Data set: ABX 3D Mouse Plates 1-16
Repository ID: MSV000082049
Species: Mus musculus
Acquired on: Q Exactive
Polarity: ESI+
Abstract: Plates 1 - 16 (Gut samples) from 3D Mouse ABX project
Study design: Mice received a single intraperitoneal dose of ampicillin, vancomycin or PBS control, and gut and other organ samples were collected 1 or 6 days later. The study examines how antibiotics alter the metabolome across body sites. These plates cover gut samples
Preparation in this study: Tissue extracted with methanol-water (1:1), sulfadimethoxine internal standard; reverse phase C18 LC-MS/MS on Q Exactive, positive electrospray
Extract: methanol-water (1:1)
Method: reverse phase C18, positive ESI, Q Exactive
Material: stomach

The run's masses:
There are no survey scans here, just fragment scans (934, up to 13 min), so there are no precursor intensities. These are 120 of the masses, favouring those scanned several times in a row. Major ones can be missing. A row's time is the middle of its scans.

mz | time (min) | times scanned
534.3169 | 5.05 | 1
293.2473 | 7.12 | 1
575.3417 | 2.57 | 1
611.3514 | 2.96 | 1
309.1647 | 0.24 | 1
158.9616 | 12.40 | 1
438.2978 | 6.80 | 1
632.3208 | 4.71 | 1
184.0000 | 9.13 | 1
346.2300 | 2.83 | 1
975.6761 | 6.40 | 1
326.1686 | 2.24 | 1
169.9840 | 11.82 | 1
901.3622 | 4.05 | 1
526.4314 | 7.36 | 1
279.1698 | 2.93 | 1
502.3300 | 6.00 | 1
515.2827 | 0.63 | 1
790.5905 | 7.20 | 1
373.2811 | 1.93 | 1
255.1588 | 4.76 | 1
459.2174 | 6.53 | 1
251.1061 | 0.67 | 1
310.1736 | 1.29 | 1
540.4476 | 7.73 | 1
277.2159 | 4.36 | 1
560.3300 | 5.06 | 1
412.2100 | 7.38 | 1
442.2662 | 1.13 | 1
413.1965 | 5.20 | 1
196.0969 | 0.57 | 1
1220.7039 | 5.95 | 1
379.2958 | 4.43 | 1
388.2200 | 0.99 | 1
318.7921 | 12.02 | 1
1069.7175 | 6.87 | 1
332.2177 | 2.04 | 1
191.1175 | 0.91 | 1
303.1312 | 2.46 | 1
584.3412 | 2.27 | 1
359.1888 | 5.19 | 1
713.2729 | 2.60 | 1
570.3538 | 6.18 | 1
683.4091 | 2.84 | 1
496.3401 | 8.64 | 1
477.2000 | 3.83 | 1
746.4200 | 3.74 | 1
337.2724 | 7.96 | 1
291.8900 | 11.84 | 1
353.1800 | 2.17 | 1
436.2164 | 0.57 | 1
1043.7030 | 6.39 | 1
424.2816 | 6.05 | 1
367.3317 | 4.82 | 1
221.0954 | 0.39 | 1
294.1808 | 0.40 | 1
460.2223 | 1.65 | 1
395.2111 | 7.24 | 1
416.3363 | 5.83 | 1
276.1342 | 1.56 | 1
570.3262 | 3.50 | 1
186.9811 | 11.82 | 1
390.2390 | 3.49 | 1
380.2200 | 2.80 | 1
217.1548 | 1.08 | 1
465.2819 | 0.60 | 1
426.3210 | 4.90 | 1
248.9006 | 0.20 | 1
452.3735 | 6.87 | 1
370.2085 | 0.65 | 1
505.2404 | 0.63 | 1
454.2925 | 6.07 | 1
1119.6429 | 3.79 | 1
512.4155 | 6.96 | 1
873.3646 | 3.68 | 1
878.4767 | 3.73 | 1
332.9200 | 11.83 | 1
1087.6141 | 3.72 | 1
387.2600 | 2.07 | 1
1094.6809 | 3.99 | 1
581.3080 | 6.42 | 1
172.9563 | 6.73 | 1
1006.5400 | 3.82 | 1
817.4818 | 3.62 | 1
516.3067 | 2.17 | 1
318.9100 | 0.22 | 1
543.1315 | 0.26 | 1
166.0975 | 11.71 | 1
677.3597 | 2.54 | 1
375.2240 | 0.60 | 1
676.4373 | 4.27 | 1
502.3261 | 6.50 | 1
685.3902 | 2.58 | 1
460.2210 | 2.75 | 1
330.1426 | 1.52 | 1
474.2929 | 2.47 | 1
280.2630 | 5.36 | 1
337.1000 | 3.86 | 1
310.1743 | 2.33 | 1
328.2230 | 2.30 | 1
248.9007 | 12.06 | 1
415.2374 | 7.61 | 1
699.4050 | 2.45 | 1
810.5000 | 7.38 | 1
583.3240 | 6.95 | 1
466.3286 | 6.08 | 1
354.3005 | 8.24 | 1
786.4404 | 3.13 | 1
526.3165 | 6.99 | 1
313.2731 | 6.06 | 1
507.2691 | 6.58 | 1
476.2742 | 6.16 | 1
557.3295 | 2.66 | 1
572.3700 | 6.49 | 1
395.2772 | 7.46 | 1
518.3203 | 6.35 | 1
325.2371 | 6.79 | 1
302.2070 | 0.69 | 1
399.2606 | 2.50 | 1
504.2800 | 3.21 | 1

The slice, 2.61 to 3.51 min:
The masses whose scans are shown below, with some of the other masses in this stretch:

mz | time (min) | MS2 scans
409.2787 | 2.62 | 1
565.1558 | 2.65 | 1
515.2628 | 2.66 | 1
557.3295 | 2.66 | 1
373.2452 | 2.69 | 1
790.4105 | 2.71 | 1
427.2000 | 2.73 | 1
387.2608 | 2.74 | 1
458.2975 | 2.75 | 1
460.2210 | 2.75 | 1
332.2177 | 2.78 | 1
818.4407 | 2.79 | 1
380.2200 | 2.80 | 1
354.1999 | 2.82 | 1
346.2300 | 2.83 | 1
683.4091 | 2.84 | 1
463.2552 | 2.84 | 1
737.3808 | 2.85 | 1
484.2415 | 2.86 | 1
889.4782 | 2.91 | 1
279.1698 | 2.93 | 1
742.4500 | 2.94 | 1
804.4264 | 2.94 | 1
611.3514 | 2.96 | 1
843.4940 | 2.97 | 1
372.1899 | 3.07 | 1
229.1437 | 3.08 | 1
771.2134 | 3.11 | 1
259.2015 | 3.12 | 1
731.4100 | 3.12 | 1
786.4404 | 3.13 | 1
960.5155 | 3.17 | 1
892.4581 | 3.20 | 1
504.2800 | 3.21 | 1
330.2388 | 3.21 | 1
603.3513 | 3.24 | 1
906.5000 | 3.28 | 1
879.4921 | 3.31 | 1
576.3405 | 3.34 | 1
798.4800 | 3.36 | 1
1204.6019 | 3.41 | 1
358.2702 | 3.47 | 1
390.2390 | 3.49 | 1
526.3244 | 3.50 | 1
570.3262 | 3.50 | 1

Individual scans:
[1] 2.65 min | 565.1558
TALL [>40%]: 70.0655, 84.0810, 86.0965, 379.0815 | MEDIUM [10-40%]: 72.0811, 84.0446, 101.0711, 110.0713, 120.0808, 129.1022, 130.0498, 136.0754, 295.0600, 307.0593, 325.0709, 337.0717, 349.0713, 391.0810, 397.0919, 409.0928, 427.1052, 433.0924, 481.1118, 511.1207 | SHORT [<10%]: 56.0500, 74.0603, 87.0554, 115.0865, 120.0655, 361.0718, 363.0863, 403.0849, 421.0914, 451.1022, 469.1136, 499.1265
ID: Low-mass fragments fit 130.0498 C5H8NO3+, 129.1022 C6H13N2O+, 120.0808 C8H10N+, 120.0655 C4H10NO3+, 115.0865 C5H11N2O+, 110.0713 C5H8N3+, 101.0711 C4H9N2O+, 86.0965 C5H12N+, 84.0810 C5H10N+, 84.0446 C4H6NO+, 74.0603 C3H8NO+, 72.0811 C4H10N+, 70.0655 C4H8N+. Commonly read as 120.0808 (phenylalanine immonium), 110.0713 (histidine immonium), 86.0965 (leucine or isoleucine immonium), though other structures fit. No formula scored well. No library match.

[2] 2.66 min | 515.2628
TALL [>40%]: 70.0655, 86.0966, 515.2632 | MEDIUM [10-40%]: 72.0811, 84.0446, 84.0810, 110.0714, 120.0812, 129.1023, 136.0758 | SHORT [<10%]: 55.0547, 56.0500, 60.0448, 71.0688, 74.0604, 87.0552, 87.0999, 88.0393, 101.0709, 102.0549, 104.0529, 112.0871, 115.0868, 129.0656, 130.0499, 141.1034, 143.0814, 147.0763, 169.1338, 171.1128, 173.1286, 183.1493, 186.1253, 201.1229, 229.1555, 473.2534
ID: Low-mass fragments fit 147.0763 C5H11N2O3+, 136.0758 C8H10NO+, 130.0499 C5H8NO3+, 129.1023 C6H13N2O+, 120.0812 C8H10N+, 110.0714 C5H8N3+, 102.0549 C4H8NO2+, 101.0709 C4H9N2O+, 87.0552 C3H7N2O+, 86.0966 C5H12N+, 84.0810 C5H10N+, 84.0446 C4H6NO+, 74.0604 C3H8NO+, 72.0811 C4H10N+, 70.0655 C4H8N+, 60.0448 C2H6NO+, 56.0500 C3H6N+. Commonly read as 136.0758 (tyrosine immonium), 120.0812 (phenylalanine immonium), 110.0714 (histidine immonium), though other structures fit. No formula scored well. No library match.

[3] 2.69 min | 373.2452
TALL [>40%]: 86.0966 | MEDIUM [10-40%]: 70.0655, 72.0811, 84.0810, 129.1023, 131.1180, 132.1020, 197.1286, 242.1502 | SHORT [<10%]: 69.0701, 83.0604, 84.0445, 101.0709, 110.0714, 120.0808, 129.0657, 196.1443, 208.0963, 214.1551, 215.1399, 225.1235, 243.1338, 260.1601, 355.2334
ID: [M+H]+ of C17H32N4O5; a weak lead is Gln-Leu-Ile, CCC(C)C(NC(=O)C(CC(C)C)NC(=O)C(N)CCC(N)=O)C(=O)O or something close to it. Confidence 0.51. Class: Carboxylic acids and derivatives.
Peaks:
  243.1338 C11H19N2O4+
  242.1502 C11H20N3O3+
  225.1235 C11H17N2O3+
  197.1286 C10H17N2O2+
  196.1443 C10H18N3O+
  132.1020 C6H14NO2+
  131.1180 C6H15N2O+
  129.1023 C6H13N2O+
  120.0808 C8H10N+
  110.0714 C5H8N3+
  86.0966 C5H12N+
  84.0810 C5H10N+
  84.0445 C4H6NO+
  72.0811 C4H10N+
  70.0655 C4H8N+

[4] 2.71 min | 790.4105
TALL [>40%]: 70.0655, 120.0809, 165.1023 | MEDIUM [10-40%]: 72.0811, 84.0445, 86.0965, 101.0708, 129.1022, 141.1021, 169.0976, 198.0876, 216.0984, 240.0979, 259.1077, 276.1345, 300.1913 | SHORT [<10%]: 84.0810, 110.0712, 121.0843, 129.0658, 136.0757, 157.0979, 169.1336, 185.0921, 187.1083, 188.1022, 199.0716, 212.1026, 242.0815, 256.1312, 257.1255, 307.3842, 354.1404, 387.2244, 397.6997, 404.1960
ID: Best ion formula, uncertain: C36H56N9O11+. Confidence 0.68.
Peaks:
  300.1913 C14H26N3O4+
  276.1345 C14H18N3O3+
  259.1077 C14H15N2O3+
  242.0815 C14H12NO3+
  240.0979 C10H14N3O4+
  216.0984 C8H14N3O4+
  212.1026 C9H14N3O3+
  199.0716 C8H11N2O4+
  198.0876 C8H12N3O3+
  187.1083 C8H15N2O3+
  185.0921 C8H13N2O3+
  169.1336 C9H17N2O+
  169.0976 C8H13N2O2+
  165.1023 C9H13N2O+
  157.0979 C7H13N2O2+
  141.1021 C7H13N2O+
  136.0757 C8H10NO+
  129.1022 C6H13N2O+
  120.0809 C8H10N+
  110.0712 C5H8N3+
  101.0708 C4H9N2O+
  86.0965 C5H12N+
  84.0810 C5H10N+
  84.0445 C4H6NO+
  72.0811 C4H10N+
  70.0655 C4H8N+
Possible structures for C36H55N9O11 [M+H]+ (probability):
  CC(C)CC(NC(=O)C(C)NC(=O)C1CCCN1C(=O)C(CO)NC(=O)C(CCC(N)=O)NC(=O)C(CCC(N)=O)NC(=O)C(N)Cc1ccccc1)C(=O)O (in silico) (0.11)
  other (0.89)

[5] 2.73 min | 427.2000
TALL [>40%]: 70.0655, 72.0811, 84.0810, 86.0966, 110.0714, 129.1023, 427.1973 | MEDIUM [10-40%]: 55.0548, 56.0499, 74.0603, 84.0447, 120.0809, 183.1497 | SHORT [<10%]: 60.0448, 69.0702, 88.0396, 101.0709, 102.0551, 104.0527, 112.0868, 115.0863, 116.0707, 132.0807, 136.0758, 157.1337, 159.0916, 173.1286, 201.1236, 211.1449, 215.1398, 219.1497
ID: Low-mass fragments fit 159.0916 C10H11N2+, 136.0758 C8H10NO+, 129.1023 C6H13N2O+, 120.0809 C8H10N+, 110.0714 C5H8N3+, 102.0551 C4H8NO2+, 88.0396 C3H6NO2+, 86.0966 C5H12N+, 84.0810 C5H10N+, 84.0447 C4H6NO+, 74.0603 C3H8NO+, 72.0811 C4H10N+, 70.0655 C4H8N+, 69.0702 C5H9+, 60.0448 C2H6NO+, 56.0499 C3H6N+, 55.0548 C4H7+. Commonly read as 120.0809 (phenylalanine immonium), 110.0714 (histidine immonium), 86.0966 (leucine or isoleucine immonium), though other structures fit. Formula candidates: C19H31N4O5S+, score 0.10. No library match.

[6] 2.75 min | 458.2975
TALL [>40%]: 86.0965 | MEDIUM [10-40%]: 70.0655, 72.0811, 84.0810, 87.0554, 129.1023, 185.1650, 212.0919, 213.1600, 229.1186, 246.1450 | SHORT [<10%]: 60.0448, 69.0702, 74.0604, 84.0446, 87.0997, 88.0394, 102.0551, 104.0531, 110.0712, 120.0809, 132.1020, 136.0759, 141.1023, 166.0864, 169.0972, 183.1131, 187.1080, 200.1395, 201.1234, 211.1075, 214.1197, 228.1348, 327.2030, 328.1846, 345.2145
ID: Ion C21H40N5O6+, likely [M+H]+ of C21H39N5O6; structure open. Confidence 0.88. Class: Polypeptides.
Peaks:
  327.2030 C15H27N4O4+
  246.1450 C10H20N3O4+
  229.1186 C10H17N2O4+
  228.1348 C10H18N3O3+
  214.1197 C9H16N3O3+
  213.1600 C11H21N2O2+
  212.0919 C10H14NO4+
  200.1395 C9H18N3O2+
  187.1080 C8H15N2O3+
  185.1650 C10H21N2O+
  166.0864 C9H12NO2+
  136.0759 C8H10NO+
  132.1020 C6H14NO2+
  129.1023 C6H13N2O+
  120.0809 C8H10N+
  110.0712 C5H8N3+
  102.0551 C4H8NO2+
  87.0554 C3H7N2O+
  86.0965 C5H12N+
  84.0810 C5H10N+
  84.0446 C4H6NO+
  72.0811 C4H10N+
  70.0655 C4H8N+

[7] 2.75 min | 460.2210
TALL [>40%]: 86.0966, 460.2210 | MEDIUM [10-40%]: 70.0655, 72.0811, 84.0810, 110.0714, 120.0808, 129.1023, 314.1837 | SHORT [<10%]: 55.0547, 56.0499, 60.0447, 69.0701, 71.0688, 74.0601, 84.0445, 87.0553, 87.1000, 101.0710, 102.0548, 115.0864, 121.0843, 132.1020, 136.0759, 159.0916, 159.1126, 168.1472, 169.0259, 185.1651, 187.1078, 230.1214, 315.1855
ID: Ion C25H31N3NaO4+, likely [M+Na]+ of C25H31N3O4; structure open. Confidence 0.75.
Peaks:
  460.2210 C25H31N3NaO4+ precursor
  314.1837 C16H25N3NaO2+
  185.1651 C10H21N2O+
  169.0259 C9H6NaO2+
  136.0759 C8H10NO+
  132.1020 C6H14NO2+
  129.1023 C6H13N2O+
  120.0808 C8H10N+
  110.0714 C5H8N3+
  101.0710 C4H9N2O+
  87.0553 C3H7N2O+
  86.0966 C5H12N+
  84.0810 C5H10N+
  84.0445 C4H6NO+
  72.0811 C4H10N+
  70.0655 C4H8N+
  69.0701 C5H9+
  56.0499 C3H6N+
  55.0547 C4H7+
Possible structures for C25H31N3O4 [M+Na]+ (probability):
  Dicoumaroyl Spermidine, O=C(C=Cc1ccc(O)cc1)NCCCCNCCCNC(=O)C=Cc1ccc(O)cc1 (0.14)
  O=C1CC(c2ccc(O)cc2)NCCCN(C(=O)C=Cc2ccc(O)cc2)CCCCN1 (0.13)
  Lunarine, O=C1CCC23C=CC(=O)NCCCCNCCCNC(=O)C=Cc4ccc(c2c4)OC3C1 (0.08)
  other (0.65)

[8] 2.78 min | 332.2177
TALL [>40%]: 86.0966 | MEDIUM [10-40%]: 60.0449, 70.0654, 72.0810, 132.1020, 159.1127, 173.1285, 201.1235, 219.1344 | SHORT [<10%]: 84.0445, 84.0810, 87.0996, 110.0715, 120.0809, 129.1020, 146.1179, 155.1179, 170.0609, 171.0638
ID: Ion C15H30N3O5+, likely [M+H]+ of C15H29N3O5; structure open. Confidence 0.97.
Peaks:
  219.1344 C9H19N2O4+
  201.1235 C9H17N2O3+
  173.1285 C8H17N2O2+
  170.0609 C11H8NO+
  159.1127 C7H15N2O2+
  155.1179 C8H15N2O+
  146.1179 C7H16NO2+
  132.1020 C6H14NO2+
  129.1020 C6H13N2O+
  120.0809 C8H10N+
  110.0715 C5H8N3+
  86.0966 C5H12N+
  84.0810 C5H10N+
  72.0810 C4H10N+
  70.0654 C4H8N+
  60.0449 C2H6NO+
Possible structures for C15H29N3O5 [M+H]+ (probability):
  Ile-Ser-Ile, CCC(C)C(N)C(=O)NC(CO)C(=O)NC(C(=O)O)C(C)CC (0.11)
  Leu-Ser-Leu, CC(C)CC(N)C(=O)NC(CO)C(=O)NC(CC(C)C)C(=O)O (0.06)
  Ile-Ser-Leu, CCC(C)C(N)C(=O)NC(CO)C(=O)NC(CC(C)C)C(=O)O (0.04)
  Leu-Ser-Ile, CCC(C)C(NC(=O)C(CO)NC(=O)C(N)CC(C)C)C(=O)O (0.04)
  other (0.75)

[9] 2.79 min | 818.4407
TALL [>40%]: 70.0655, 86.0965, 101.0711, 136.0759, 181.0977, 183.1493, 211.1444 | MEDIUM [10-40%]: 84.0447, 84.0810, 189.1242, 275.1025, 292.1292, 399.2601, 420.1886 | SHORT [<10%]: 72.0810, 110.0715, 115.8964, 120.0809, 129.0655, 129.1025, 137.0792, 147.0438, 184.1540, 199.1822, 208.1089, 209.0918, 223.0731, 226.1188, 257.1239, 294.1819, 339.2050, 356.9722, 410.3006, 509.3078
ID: Best ion formula, uncertain: C38H60N9O11+. Confidence 0.55.
Peaks:
  339.2050 C17H23N8+
  294.1819 C15H24N3O3+
  292.1292 C14H18N3O4+
  275.1025 C14H15N2O4+
  226.1188 C10H16N3O3+
  211.1444 C11H19N2O2+
  208.1089 C10H14N3O2+
  189.1242 C8H17N2O3+
  183.1493 C10H19N2O+
  181.0977 C9H13N2O2+
  136.0759 C8H10NO+
  129.0655 C5H9N2O2+
  120.0809 C8H10N+
  101.0711 C4H9N2O+
  86.0965 C5H12N+
  84.0810 C5H10N+
  84.0447 C4H6NO+
  72.0810 C4H10N+
  70.0655 C4H8N+

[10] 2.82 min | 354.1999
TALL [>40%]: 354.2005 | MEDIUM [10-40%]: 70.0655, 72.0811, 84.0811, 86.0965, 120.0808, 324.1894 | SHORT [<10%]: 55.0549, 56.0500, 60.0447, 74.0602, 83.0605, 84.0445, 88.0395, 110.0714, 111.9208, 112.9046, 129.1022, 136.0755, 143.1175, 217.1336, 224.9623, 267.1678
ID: Comes out with scan 8, and together they fit one molecule, C15H29N3O5, as [M+H]+ there and [M+Na]+ here. So this ion is probably C15H29N3NaO5+.
Peaks:
  354.2005 C15H29N3NaO5+ precursor
  324.1894 C14H27N3NaO4+
  267.1678 C12H24N2NaO3+
  217.1336 C13H17N2O+
  143.1175 C7H15N2O+
  136.0755 C8H10NO+
  129.1022 C6H13N2O+
  120.0808 C8H10N+
  110.0714 C5H8N3+
  88.0395 C3H6NO2+
  86.0965 C5H12N+
  84.0811 C5H10N+
  84.0445 C4H6NO+
  83.0605 C4H7N2+
  74.0602 C3H8NO+
  72.0811 C4H10N+
  70.0655 C4H8N+
  60.0447 C2H6NO+
  56.0500 C3H6N+
  55.0549 C4H7+

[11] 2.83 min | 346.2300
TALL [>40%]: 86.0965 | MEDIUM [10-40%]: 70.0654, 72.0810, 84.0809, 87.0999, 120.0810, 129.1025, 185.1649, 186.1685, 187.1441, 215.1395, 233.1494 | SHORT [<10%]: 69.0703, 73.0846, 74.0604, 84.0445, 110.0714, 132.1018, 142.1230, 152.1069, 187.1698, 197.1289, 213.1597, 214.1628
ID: Low-mass fragments fit 142.1230 C8H16NO+, 132.1018 C6H14NO2+, 129.1025 C6H13N2O+, 120.0810 C8H10N+, 110.0714 C5H8N3+, 86.0965 C5H12N+, 84.0809 C5H10N+, 74.0604 C3H8NO+, 72.0810 C4H10N+, 70.0654 C4H8N+. Commonly read as 86.0965 (leucine or isoleucine immonium), 84.0809 (lysine or pipecolate immonium), 70.0654 (proline immonium), though other structures fit. No formula scored well. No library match.

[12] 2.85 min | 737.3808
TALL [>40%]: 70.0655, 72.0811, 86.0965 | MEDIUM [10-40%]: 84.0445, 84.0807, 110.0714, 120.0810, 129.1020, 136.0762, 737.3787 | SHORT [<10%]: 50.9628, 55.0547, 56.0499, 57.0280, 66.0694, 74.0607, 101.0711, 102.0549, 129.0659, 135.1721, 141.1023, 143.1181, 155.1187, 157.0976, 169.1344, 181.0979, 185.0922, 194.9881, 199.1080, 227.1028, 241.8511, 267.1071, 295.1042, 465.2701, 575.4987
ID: Low-mass fragments fit 157.0976 C7H13N2O2+, 143.1181 C7H15N2O+, 136.0762 C8H10NO+, 120.0810 C8H10N+, 110.0714 C5H8N3+, 102.0549 C4H8NO2+, 101.0711 C4H9N2O+, 86.0965 C5H12N+, 84.0807 C5H10N+, 84.0445 C4H6NO+, 72.0811 C4H10N+, 70.0655 C4H8N+. Commonly read as 110.0714 (histidine immonium), 86.0965 (leucine or isoleucine immonium), 84.0807 (lysine or pipecolate immonium), though other structures fit. Formula candidates: C32H57N4O15+, score 0.11. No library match.

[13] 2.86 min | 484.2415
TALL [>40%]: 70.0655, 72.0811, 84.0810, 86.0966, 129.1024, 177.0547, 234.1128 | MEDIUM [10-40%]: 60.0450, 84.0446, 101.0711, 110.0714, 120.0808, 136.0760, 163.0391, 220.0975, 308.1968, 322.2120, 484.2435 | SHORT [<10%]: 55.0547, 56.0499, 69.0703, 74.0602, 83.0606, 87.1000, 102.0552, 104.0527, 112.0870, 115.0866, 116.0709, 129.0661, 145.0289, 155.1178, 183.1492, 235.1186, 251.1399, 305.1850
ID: Ion C26H34N3O6+, likely [M+H]+ of C26H33N3O6; structure open. Confidence 0.97.
Peaks:
  484.2435 C26H34N3O6+ precursor
  322.2120 C17H28N3O3+
  308.1968 C16H26N3O3+
  305.1850 C17H25N2O3+
  251.1399 C13H19N2O3+
  234.1128 C13H16NO3+
  220.0975 C12H14NO3+
  183.1492 C10H19N2O+
  177.0547 C10H9O3+
  163.0391 C9H7O3+
  145.0289 C9H5O2+
  136.0760 C8H10NO+
  129.1024 C6H13N2O+
  120.0808 C8H10N+
  116.0709 C5H10NO2+
  115.0866 C5H11N2O+
  110.0714 C5H8N3+
  102.0552 C4H8NO2+
  101.0711 C4H9N2O+
  86.0966 C5H12N+
  84.0810 C5H10N+
  84.0446 C4H6NO+
  74.0602 C3H8NO+
  72.0811 C4H10N+
  70.0655 C4H8N+
  60.0450 C2H6NO+
  56.0499 C3H6N+
  55.0547 C4H7+
Possible structures for C26H33N3O6 [M+H]+ (probability):
  Caffeoyl,feruloyl-spermidine, COc1cc(C=CC(=O)NCCCCNCCCNC(=O)C=Cc2ccc(O)c(O)c2)ccc1O (0.10)
  COc1cc(C=CC(=O)NCCCNCCCCNC(=O)C=Cc2ccc(O)c(O)c2)ccc1O (in silico) (0.09)
  other (0.81)

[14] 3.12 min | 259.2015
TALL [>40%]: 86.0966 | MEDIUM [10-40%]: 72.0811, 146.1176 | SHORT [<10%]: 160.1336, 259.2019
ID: [M+H]+ of C13H26N2O3; a weak lead is Leu-leu-ome, COC(=O)C(CC(C)C)NC(=O)C(N)CC(C)C or something close to it. Confidence 0.52.
Peaks:
  259.2019 C13H27N2O3+ precursor
  160.1336 C8H18NO2+
  146.1176 C7H16NO2+
  86.0966 C5H12N+
  72.0811 C4H10N+

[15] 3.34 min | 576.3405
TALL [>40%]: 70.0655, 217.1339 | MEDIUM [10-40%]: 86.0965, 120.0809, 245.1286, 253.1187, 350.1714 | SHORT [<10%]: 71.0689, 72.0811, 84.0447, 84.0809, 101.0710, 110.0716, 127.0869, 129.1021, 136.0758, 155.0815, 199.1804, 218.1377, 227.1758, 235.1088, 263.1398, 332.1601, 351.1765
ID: Ion C29H46N5O7+, likely [M+H]+ of C29H45N5O7; structure open. Confidence 0.94. Class: Polypeptides.
Peaks:
  350.1714 C17H24N3O5+
  332.1601 C17H22N3O4+
  263.1398 C14H19N2O3+
  253.1187 C12H17N2O4+
  245.1286 C14H17N2O2+
  227.1758 C12H23N2O2+
  217.1339 C13H17N2O+
  199.1804 C11H23N2O+
  129.1021 C6H13N2O+
  120.0809 C8H10N+
  86.0965 C5H12N+
  84.0809 C5H10N+
  72.0811 C4H10N+
  70.0655 C4H8N+

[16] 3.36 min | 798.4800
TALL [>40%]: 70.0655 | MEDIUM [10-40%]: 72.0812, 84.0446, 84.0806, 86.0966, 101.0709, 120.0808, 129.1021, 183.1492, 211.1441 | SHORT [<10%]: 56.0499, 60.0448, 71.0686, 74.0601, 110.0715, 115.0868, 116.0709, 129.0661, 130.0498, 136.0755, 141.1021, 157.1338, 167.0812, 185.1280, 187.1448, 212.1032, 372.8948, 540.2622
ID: Low-mass fragments fit 120.0808 C8H10N+, 110.0715 C5H8N3+, 101.0709 C4H9N2O+, 86.0966 C5H12N+, 84.0806 C5H10N+, 84.0446 C4H6NO+, 72.0812 C4H10N+, 70.0655 C4H8N+. Commonly read as 86.0966 (leucine or isoleucine immonium), 84.0446 (glutamate or glutamine fragment), 70.0655 (proline immonium), though other structures fit. No formula scored well. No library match.

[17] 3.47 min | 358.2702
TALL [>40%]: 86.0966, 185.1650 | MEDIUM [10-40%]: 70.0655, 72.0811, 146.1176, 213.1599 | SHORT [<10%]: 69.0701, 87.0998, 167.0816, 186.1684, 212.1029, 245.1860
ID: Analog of H-Leu-Ile-OH (CCC(C)C(NC(=O)C(N)CC(C)C)C(=O)O); mass difference +113.0841, +C6H11NO. Formula C18H35N3O4, [M+H]+. Suggests a leucine or isoleucine residue added. The scaffold is a hypothesis.
Peaks:
  245.1860 C12H25N2O3+
  185.1650 C10H21N2O+
  146.1176 C7H16NO2+
  86.0966 C5H12N+
  72.0811 C4H10N+
  70.0655 C4H8N+
  69.0701 C5H9+

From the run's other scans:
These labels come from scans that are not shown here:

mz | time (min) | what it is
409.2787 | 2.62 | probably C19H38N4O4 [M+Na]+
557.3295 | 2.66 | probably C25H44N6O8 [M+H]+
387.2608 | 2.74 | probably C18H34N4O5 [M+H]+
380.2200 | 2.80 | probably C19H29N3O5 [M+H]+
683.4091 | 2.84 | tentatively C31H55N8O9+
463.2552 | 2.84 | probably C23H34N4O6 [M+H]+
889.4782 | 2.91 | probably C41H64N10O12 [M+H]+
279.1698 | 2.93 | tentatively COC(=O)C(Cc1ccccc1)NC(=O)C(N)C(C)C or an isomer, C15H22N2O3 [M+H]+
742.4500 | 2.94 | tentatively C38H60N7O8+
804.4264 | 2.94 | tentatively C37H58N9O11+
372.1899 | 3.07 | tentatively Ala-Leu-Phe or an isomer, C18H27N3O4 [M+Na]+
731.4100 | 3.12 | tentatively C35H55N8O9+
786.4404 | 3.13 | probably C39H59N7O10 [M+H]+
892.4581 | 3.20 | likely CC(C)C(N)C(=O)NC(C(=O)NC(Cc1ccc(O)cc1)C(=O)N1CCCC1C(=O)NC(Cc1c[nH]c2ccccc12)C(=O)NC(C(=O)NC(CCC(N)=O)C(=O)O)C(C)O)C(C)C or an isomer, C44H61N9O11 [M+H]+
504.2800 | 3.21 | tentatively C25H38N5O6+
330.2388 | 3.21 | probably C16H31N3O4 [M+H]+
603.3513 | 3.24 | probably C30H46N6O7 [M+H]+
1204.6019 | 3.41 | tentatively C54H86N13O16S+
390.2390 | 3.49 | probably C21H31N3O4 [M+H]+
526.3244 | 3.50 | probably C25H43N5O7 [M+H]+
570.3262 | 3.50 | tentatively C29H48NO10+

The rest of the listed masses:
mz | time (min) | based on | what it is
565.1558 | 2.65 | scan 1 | unknown
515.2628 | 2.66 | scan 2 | unknown
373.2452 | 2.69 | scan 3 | tentatively Gln-Leu-Ile or an isomer, C17H32N4O5 [M+H]+
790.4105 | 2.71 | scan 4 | tentatively C36H56N9O11+
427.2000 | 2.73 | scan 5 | unknown
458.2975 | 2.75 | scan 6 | probably C21H39N5O6 [M+H]+
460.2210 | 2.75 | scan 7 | probably C25H31N3O4 [M+Na]+
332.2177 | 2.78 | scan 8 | probably C15H29N3O5 [M+H]+
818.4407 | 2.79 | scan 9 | tentatively C38H60N9O11+
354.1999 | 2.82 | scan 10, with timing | probably [M+Na]+ of the molecule that gives 332.2177 (C15H29N3O5)
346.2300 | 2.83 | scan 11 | unknown
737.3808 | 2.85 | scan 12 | unknown
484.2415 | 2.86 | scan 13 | probably C26H33N3O6 [M+H]+
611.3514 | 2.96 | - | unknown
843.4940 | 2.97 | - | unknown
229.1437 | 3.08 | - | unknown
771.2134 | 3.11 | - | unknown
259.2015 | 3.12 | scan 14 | tentatively Leu-leu-ome or an isomer, C13H26N2O3 [M+H]+
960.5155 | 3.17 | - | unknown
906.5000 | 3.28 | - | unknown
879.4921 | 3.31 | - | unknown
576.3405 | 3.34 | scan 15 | probably C29H45N5O7 [M+H]+
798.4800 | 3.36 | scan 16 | unknown
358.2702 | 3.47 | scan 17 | probably C18H35N3O4 [M+H]+

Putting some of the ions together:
- At 2.78 min, 2 masses probably come from one molecule, C15H29N3O5: 332.2177 [M+H]+ and 354.1999 [M+Na]+.